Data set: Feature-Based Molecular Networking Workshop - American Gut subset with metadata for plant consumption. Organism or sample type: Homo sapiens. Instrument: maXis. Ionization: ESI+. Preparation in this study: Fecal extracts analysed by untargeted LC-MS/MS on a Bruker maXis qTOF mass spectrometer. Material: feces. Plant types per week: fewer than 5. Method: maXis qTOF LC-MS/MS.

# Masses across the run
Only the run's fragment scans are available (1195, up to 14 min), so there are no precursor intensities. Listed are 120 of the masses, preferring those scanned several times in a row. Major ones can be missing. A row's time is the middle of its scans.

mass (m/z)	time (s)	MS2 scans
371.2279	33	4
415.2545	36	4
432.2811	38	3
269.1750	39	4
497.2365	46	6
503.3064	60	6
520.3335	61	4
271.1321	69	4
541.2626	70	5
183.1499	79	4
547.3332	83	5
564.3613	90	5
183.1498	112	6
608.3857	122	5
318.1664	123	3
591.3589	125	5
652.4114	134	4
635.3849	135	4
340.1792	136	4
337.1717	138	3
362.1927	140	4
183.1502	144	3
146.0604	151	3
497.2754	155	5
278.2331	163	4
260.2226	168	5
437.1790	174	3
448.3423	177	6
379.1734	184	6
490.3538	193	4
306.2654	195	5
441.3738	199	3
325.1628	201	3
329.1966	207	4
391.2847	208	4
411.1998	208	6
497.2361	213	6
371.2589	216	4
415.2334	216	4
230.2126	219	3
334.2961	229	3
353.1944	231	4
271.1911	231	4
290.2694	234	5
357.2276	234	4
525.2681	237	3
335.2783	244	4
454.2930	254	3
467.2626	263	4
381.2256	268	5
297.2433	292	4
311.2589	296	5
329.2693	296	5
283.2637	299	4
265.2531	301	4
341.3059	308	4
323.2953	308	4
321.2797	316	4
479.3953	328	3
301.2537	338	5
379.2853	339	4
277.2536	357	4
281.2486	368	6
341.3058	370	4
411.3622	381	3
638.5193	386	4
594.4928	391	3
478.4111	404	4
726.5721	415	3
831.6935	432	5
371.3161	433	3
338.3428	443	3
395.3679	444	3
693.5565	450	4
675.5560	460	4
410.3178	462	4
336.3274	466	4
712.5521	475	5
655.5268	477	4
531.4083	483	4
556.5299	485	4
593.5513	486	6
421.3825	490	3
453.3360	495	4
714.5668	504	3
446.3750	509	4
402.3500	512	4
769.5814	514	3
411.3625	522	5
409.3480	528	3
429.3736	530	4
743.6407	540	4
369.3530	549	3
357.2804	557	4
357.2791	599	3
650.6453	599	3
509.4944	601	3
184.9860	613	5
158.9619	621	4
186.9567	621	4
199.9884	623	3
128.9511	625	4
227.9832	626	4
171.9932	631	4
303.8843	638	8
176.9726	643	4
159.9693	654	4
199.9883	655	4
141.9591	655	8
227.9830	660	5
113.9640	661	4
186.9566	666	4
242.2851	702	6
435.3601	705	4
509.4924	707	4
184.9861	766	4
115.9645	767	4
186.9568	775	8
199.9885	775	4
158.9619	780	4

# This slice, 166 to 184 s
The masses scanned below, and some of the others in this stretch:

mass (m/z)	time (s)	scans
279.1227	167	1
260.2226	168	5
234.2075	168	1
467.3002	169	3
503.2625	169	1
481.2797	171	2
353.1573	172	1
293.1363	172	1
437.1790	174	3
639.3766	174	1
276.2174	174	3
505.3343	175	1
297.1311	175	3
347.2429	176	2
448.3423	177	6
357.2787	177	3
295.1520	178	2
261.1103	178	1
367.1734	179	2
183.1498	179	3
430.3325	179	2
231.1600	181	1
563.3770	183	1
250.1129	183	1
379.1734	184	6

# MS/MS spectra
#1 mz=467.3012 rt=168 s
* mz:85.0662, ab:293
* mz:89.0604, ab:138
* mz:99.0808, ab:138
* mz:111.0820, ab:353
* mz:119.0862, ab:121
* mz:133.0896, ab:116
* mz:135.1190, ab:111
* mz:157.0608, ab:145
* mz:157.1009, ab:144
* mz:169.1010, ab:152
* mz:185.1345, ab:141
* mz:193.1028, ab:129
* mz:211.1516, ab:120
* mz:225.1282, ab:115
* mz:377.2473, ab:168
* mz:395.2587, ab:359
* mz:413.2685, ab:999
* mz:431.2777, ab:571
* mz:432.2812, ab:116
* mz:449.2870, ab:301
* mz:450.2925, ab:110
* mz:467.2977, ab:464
Best ion formula, uncertain: C26H43O7+. (p = 0.83).
Peak assignments: 85.0662 C5H9O+ | 99.0808 C6H11O+ | 119.0862 C9H11+ | 157.1009 C12H13+ | 169.1010 C13H13+ | 193.1028 C15H13+ | 225.1282 C16H17O+ | 377.2473 C26H33O2+ | 395.2587 C26H35O3+ | 413.2685 C26H37O4+ loss of 3 H2O | 431.2777 C26H39O5+ loss of 2 H2O | 467.2977 C26H43O7+ precursor

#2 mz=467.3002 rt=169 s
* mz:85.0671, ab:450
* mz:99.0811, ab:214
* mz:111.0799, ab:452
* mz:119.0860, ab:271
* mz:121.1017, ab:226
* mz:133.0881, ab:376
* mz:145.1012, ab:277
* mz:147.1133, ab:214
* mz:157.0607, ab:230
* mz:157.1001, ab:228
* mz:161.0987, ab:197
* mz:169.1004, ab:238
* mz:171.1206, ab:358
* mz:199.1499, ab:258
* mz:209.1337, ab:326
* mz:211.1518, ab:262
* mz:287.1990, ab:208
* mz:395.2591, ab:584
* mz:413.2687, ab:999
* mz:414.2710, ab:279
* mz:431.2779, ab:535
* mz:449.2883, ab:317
Best ion formula, uncertain: C26H43O7+. (p = 0.84). Likely class: Steroids and steroid derivatives.
Peak assignments: 99.0811 C6H11O+ | 111.0799 C7H11O+ | 119.0860 C9H11+ | 121.1017 C9H13+ | 145.1012 C11H13+ | 169.1004 C13H13+ | 199.1499 C15H19+ | 209.1337 C16H17+ | 395.2591 C26H35O3+ | 413.2687 C26H37O4+ loss of 3 H2O | 431.2779 C26H39O5+ loss of 2 H2O | 449.2883 C26H41O6+ loss of H2O

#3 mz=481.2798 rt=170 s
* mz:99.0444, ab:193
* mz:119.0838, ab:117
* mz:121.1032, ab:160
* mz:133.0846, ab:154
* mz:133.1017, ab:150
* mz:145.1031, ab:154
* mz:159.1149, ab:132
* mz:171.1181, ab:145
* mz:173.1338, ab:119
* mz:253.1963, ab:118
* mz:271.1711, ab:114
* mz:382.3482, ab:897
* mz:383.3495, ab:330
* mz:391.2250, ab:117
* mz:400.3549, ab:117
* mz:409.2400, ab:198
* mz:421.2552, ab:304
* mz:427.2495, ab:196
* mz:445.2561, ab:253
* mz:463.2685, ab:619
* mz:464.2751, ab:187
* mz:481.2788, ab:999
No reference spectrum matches. No formula scored well. Precursor loses H2O to 463.2685, 3 H2O to 427.2495. Fragments with one fitting formula: 173.1338 C13H17+, 171.1181 C13H15+, 133.1017 C10H13+.

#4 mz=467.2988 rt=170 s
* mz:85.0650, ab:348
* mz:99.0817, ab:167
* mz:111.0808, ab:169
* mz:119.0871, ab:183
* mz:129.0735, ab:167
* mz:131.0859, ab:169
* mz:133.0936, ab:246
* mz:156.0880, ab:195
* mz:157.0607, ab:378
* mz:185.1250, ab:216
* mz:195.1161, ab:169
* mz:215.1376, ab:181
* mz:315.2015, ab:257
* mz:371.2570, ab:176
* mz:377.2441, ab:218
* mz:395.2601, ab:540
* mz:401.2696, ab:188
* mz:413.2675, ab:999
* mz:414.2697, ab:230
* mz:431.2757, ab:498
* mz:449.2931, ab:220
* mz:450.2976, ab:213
Best ion formula, uncertain: C26H43O7+. This scan alone may not settle the call.

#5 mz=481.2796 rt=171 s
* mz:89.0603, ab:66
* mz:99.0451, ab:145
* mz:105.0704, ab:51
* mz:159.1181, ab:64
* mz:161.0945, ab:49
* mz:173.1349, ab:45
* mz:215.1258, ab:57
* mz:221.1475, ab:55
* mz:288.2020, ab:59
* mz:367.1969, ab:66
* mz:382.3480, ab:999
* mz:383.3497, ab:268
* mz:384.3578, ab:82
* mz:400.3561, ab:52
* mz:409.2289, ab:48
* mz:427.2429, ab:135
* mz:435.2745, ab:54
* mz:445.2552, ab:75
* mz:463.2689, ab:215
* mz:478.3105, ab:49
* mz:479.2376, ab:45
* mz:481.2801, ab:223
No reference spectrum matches. No formula scored well. Precursor loses H2O to 463.2689. Fragments with one fitting formula: 159.1181 C12H15+, 105.0704 C8H9+, 99.0451 C5H7O2+, 89.0603 C4H9O2+.

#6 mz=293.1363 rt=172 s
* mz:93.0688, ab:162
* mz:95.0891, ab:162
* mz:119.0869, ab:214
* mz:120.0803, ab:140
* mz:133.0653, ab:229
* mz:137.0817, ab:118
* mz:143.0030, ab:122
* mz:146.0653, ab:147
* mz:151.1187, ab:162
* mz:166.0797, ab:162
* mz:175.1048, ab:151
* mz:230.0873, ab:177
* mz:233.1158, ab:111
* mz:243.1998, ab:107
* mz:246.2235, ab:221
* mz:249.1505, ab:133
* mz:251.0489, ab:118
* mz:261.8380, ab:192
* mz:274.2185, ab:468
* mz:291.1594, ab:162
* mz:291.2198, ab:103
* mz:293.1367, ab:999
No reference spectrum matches. No formula scored well. Precursor loses C2H4O2 to 233.1158. Fragments with one fitting formula: 119.0869 C9H11+.

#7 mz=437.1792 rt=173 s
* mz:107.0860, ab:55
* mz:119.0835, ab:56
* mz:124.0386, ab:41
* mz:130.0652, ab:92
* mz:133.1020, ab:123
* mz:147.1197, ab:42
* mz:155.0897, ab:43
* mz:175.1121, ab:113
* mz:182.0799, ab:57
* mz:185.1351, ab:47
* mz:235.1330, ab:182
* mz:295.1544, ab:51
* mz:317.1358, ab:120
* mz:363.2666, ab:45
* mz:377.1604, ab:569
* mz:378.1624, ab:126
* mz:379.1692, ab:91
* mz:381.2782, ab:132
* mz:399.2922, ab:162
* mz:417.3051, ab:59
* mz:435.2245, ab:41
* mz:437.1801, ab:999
Best ion formula, uncertain: C20H30NaO9+. (p = 0.79).
Peak assignments: 107.0860 C8H11+ | 133.1020 C10H13+ | 175.1121 C12H15O+ | 235.1330 C14H19O3+ | 317.1358 C16H22NaO5+ | 437.1801 C20H30NaO9+ precursor

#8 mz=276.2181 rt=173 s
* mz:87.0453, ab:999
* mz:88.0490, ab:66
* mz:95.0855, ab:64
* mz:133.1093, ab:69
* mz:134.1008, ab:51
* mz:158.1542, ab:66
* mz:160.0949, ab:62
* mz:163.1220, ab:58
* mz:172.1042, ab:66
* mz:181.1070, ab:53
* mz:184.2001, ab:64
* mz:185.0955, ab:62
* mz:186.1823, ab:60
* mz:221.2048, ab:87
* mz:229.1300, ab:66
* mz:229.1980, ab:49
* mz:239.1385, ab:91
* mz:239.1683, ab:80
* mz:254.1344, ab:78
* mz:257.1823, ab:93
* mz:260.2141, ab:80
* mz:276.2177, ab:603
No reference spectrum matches. Ranked ion formulas (unconfirmed): C14H30NO4+, score 0.10. Fragments with one fitting formula: 87.0453 C4H7O2+.

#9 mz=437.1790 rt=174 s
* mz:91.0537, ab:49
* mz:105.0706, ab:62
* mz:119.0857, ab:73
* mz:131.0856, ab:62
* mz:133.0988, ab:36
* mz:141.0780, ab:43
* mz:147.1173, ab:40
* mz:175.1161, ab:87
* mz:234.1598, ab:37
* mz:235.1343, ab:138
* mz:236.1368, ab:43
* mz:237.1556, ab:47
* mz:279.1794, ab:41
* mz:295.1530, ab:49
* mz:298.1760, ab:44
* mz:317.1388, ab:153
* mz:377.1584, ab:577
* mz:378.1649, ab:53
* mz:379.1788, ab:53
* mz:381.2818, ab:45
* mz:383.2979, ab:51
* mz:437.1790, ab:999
C20H30NaO9+; most likely C20H30O9 as [M+Na]+. No structure assigned. (p = 0.92). Likely class: Carboxylic acids and derivatives.
Possible structures for C20H30O9 [M+Na]+ (probability): C=C(CCOC(C)=O)CC1CC(OC(C)=O)C(OC(C)=O)C(CCOC(C)=O)O1: 0.11 | CC(=O)OC(C)CC(CC(CC1CC2CC(CC(=O)O2)O1)OC(C)=O)OC(C)=O (in silico): 0.09 | CC(=O)OC(C)CC(CC(CC1CC(OC(C)=O)C=CO1)OC(C)=O)OC(C)=O (in silico): 0.05 | C=CC(CC(COC(C)=O)OC(C)=O)OC(C=C)CC(COC(C)=O)OC(C)=O: 0.04 | not listed: 0.71
Peak assignments: 91.0537 C7H7+ | 105.0706 C8H9+ | 119.0857 C9H11+ | 131.0856 C10H11+ | 147.1173 C11H15+ | 235.1343 C14H19O3+ | 279.1794 C13H27O6+ | 377.1584 C18H26NaO7+ loss of C2H4O2 | 379.1788 C20H27O7+ | 437.1790 C20H30NaO9+ precursor

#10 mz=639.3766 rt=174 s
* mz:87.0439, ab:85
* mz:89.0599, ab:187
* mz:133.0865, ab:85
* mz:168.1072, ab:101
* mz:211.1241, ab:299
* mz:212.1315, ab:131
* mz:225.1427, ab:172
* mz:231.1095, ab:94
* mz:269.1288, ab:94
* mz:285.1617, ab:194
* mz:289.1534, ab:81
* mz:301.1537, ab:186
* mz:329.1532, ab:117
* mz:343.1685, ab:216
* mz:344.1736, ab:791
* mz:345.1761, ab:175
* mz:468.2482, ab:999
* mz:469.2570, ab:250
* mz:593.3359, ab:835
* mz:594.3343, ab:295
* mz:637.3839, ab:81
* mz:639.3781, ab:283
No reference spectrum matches. No formula scored well. Precursor loses C2H6O to 593.3359. Fragments with one fitting formula: 89.0599 C4H9O2+, 87.0439 C4H7O2+.

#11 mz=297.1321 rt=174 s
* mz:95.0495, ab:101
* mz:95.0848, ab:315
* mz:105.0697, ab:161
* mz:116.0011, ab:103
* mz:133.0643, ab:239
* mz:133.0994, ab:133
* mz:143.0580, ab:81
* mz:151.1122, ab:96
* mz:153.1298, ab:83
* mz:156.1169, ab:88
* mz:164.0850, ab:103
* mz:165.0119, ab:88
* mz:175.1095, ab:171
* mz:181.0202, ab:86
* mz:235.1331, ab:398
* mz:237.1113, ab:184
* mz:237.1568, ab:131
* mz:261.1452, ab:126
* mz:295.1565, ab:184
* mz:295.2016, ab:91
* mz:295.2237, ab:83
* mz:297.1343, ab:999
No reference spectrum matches. No formula scored well. Precursor loses C2H4O2 to 237.1113. Fragments with one fitting formula: 105.0697 C8H9+.

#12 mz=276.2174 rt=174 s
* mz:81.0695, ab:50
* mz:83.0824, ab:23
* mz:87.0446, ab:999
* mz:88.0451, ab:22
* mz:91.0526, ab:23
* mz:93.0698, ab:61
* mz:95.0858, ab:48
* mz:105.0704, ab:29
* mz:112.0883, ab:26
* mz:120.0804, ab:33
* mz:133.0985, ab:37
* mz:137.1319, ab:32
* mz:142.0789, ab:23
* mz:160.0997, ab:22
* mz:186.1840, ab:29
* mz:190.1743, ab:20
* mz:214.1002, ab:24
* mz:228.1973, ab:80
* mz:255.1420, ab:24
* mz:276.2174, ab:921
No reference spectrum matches. Ranked ion formulas (unconfirmed): C14H30NO4+, score 0.67. If C14H30NO4+: fragments: 228.1973 C13H26NO2+, 95.0858 C7H11+, 93.0698 C7H9+, 87.0446 C4H7O2+, 81.0695 C6H9+.

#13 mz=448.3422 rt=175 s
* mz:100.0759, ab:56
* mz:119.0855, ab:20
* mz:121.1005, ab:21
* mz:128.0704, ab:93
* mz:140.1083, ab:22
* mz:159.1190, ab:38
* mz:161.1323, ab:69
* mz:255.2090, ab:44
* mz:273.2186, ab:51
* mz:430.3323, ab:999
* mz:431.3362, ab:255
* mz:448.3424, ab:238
Ion formula C27H46NO4+; adduct and structure open. (p = 1.00). Likely class: Steroids and steroid derivatives.
Peak assignments: 100.0759 C5H10NO+ | 128.0704 C6H10NO2+ | 161.1323 C12H17+ | 430.3323 C27H44NO3+ loss of H2O | 448.3424 C27H46NO4+ precursor

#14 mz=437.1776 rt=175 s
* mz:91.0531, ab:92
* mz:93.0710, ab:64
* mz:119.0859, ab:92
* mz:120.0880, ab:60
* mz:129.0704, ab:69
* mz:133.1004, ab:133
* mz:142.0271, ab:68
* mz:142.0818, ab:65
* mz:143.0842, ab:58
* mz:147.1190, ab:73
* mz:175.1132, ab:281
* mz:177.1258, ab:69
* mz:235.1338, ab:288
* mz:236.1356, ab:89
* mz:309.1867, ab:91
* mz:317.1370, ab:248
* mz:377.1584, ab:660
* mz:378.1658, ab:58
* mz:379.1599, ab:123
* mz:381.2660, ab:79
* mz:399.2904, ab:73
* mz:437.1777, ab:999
Best ion formula, uncertain: C20H30NaO9+. (p = 0.57).
Peak assignments: 93.0710 C7H9+ | 119.0859 C9H11+ | 129.0704 C10H9+ | 133.1004 C10H13+ | 142.0271 C6H6O4+• | 175.1132 C12H15O+ | 177.1258 C10H18NaO+ | 235.1338 C14H19O3+ | 377.1584 C18H26NaO7+ loss of C2H4O2 | 437.1777 C20H30NaO9+ precursor

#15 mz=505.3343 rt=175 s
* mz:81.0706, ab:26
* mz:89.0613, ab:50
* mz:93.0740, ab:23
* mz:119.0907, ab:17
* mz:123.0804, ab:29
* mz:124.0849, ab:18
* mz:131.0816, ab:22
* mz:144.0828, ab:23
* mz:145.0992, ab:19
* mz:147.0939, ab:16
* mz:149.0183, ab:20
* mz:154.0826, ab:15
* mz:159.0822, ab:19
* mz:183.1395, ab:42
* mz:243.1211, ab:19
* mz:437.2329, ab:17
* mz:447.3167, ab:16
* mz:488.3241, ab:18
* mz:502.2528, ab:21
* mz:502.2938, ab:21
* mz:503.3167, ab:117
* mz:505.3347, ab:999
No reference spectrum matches. No formula scored well. Fragments with one fitting formula: 131.0816 C5H11N2O2+, 81.0706 C6H9+.

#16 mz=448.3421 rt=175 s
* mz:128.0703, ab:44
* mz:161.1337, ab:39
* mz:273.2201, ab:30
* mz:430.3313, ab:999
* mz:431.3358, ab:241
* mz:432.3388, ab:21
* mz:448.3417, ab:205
Ion formula C27H46NO4+; adduct and structure open. (p = 1.00). Likely class: Steroids and steroid derivatives.
Peak assignments: 128.0703 C6H10NO2+ | 430.3313 C27H44NO3+ loss of H2O | 448.3417 C27H46NO4+ precursor

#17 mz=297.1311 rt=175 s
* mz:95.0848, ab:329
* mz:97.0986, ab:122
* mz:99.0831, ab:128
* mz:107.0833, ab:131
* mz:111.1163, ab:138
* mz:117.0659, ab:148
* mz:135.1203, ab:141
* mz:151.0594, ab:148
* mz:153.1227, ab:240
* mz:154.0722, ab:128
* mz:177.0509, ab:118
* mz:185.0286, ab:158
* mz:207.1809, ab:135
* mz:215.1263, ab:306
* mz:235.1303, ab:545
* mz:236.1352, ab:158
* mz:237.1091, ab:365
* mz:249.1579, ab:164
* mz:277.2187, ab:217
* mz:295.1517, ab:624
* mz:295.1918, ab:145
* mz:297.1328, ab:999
Best ion formula, uncertain: C13H22NaO6+.

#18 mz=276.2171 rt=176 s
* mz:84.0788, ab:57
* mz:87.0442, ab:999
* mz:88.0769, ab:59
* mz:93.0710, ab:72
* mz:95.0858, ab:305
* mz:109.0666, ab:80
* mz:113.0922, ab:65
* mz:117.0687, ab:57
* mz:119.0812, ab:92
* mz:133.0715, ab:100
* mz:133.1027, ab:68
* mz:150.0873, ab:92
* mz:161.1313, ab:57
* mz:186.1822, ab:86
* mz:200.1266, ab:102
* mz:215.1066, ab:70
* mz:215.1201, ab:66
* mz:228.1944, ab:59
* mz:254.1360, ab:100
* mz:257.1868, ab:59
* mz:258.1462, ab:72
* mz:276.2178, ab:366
Best ion formula, uncertain: C14H30NO4+. (p = 0.59).
Peak assignments: 87.0442 C4H7O2+ | 88.0769 C4H10NO+ | 93.0710 C7H9+ | 95.0858 C7H11+ | 276.2178 C14H30NO4+ precursor

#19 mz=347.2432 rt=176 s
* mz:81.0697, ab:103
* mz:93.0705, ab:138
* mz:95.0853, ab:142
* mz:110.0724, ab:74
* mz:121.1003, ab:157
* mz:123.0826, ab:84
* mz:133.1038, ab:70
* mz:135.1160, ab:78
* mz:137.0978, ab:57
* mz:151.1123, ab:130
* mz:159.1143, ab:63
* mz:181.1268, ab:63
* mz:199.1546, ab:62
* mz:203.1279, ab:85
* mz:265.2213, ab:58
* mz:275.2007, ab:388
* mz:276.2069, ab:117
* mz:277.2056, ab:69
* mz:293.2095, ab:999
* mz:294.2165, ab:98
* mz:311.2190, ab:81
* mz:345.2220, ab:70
Best ion formula, uncertain: C18H35O6+. This spectrum alone may not be enough to confirm it.

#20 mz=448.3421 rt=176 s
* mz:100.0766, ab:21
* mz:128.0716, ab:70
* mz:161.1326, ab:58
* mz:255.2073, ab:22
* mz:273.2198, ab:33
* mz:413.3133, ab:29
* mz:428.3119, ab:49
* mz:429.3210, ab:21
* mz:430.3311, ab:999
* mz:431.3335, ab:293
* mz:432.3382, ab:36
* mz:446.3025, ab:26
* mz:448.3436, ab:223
Ion formula C27H46NO4+; adduct and structure open. (p = 1.00). Likely class: Steroids and steroid derivatives.
Peak assignments: 128.0716 C6H10NO2+ | 161.1326 C12H17+ | 430.3311 C27H44NO3+ loss of H2O | 448.3436 C27H46NO4+ precursor

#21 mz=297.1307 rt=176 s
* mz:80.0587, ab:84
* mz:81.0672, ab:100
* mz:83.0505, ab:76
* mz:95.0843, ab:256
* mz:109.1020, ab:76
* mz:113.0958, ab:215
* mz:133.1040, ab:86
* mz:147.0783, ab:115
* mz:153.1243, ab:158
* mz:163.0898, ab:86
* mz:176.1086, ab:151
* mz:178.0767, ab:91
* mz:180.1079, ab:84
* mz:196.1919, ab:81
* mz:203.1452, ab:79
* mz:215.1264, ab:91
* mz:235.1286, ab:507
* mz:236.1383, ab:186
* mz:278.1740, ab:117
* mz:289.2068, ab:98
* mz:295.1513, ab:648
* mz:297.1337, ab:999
Ion formula C13H22NaO6+; adduct and structure open. This scan alone may not settle the call.

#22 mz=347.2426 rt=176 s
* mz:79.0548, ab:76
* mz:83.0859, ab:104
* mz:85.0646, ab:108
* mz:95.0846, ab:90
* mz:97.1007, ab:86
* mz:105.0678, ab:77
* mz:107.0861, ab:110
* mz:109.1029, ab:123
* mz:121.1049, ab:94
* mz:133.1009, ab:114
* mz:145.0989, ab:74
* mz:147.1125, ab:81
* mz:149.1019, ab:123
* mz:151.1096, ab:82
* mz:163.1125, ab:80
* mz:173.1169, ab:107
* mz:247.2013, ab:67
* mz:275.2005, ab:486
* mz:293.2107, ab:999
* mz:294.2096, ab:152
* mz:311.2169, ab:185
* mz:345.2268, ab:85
Best ion formula, uncertain: C18H35O6+. (p = 0.59). Likely class: Fatty Acyls.
Possible structures for C18H34O6 [M+H]+ (probability): Phloionic acid, O=C(O)CCCCCCCC(O)C(O)CCCCCCCC(=O)O: 0.38 | CCCCCC(O)C(O)C1OC1C(O)CCCCCCCC(=O)O: 0.03 | not listed: 0.59
Peak assignments: 79.0548 C6H7+ | 83.0859 C6H11+ | 85.0646 C5H9O+ | 95.0846 C7H11+ | 97.1007 C7H13+ | 107.0861 C8H11+ | 133.1009 C10H13+ | 163.1125 C11H15O+ | 173.1169 C9H17O3+ | 275.2005 C18H27O2+ | 293.2107 C18H29O3+ loss of 3 H2O

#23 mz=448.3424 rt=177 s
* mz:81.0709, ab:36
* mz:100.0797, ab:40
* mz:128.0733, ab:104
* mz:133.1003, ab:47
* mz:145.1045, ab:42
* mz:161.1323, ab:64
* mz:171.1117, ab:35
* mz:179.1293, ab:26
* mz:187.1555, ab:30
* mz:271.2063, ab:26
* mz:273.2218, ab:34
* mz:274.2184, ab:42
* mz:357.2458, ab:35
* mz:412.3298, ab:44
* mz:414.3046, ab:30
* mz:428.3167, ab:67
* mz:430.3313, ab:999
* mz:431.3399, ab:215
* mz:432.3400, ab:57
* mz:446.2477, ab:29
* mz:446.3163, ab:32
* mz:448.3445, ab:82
Ion formula C27H46NO4+; adduct and structure open. (p = 1.00). Likely class: Steroids and steroid derivatives.
Peak assignments: 161.1323 C12H17+ | 274.2184 C18H28NO+ | 430.3313 C27H44NO3+ loss of H2O | 431.3399 C27H45NO3+• | 448.3445 C27H46NO4+ precursor

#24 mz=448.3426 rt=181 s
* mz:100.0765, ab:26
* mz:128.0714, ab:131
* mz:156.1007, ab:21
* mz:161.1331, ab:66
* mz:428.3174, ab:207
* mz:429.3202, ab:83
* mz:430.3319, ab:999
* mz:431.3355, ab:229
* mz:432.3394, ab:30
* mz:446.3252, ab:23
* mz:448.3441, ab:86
Ion formula C27H46NO4+; adduct and structure open. (p = 1.00). Likely class: Steroids and steroid derivatives.
Peak assignments: 128.0714 C6H10NO2+ | 161.1331 C12H17+ | 430.3319 C27H44NO3+ loss of H2O | 448.3441 C27H46NO4+ precursor

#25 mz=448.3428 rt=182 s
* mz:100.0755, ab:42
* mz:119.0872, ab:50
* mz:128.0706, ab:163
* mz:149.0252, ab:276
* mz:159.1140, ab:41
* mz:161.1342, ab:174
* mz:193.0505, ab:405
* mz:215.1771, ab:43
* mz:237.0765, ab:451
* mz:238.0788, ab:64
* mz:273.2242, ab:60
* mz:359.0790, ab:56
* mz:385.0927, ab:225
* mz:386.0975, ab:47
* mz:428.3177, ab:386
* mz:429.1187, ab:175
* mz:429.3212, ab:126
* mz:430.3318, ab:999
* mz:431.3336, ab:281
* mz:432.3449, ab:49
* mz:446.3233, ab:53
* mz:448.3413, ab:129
Ion formula C27H46NO4+; adduct and structure open. This scan alone may not settle the call.

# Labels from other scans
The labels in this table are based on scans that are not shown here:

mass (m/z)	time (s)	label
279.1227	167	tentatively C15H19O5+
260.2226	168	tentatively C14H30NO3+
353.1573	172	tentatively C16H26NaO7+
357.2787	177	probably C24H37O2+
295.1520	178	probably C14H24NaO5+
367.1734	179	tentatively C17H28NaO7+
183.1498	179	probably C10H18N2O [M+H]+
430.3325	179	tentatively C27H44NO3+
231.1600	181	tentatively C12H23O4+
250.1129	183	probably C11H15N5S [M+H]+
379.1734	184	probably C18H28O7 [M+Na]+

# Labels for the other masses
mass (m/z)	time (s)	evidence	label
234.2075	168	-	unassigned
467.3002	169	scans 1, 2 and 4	tentatively C26H43O7+
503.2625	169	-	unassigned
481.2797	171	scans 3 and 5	unassigned
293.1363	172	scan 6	unassigned
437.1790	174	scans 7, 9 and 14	probably C20H30O9 [M+Na]+
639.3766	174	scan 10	unassigned
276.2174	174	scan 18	tentatively C14H30NO4+
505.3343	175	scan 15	unassigned
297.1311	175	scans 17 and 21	tentatively C13H22NaO6+
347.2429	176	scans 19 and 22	tentatively C18H35O6+
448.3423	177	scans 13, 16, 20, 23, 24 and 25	C27H46NO4+
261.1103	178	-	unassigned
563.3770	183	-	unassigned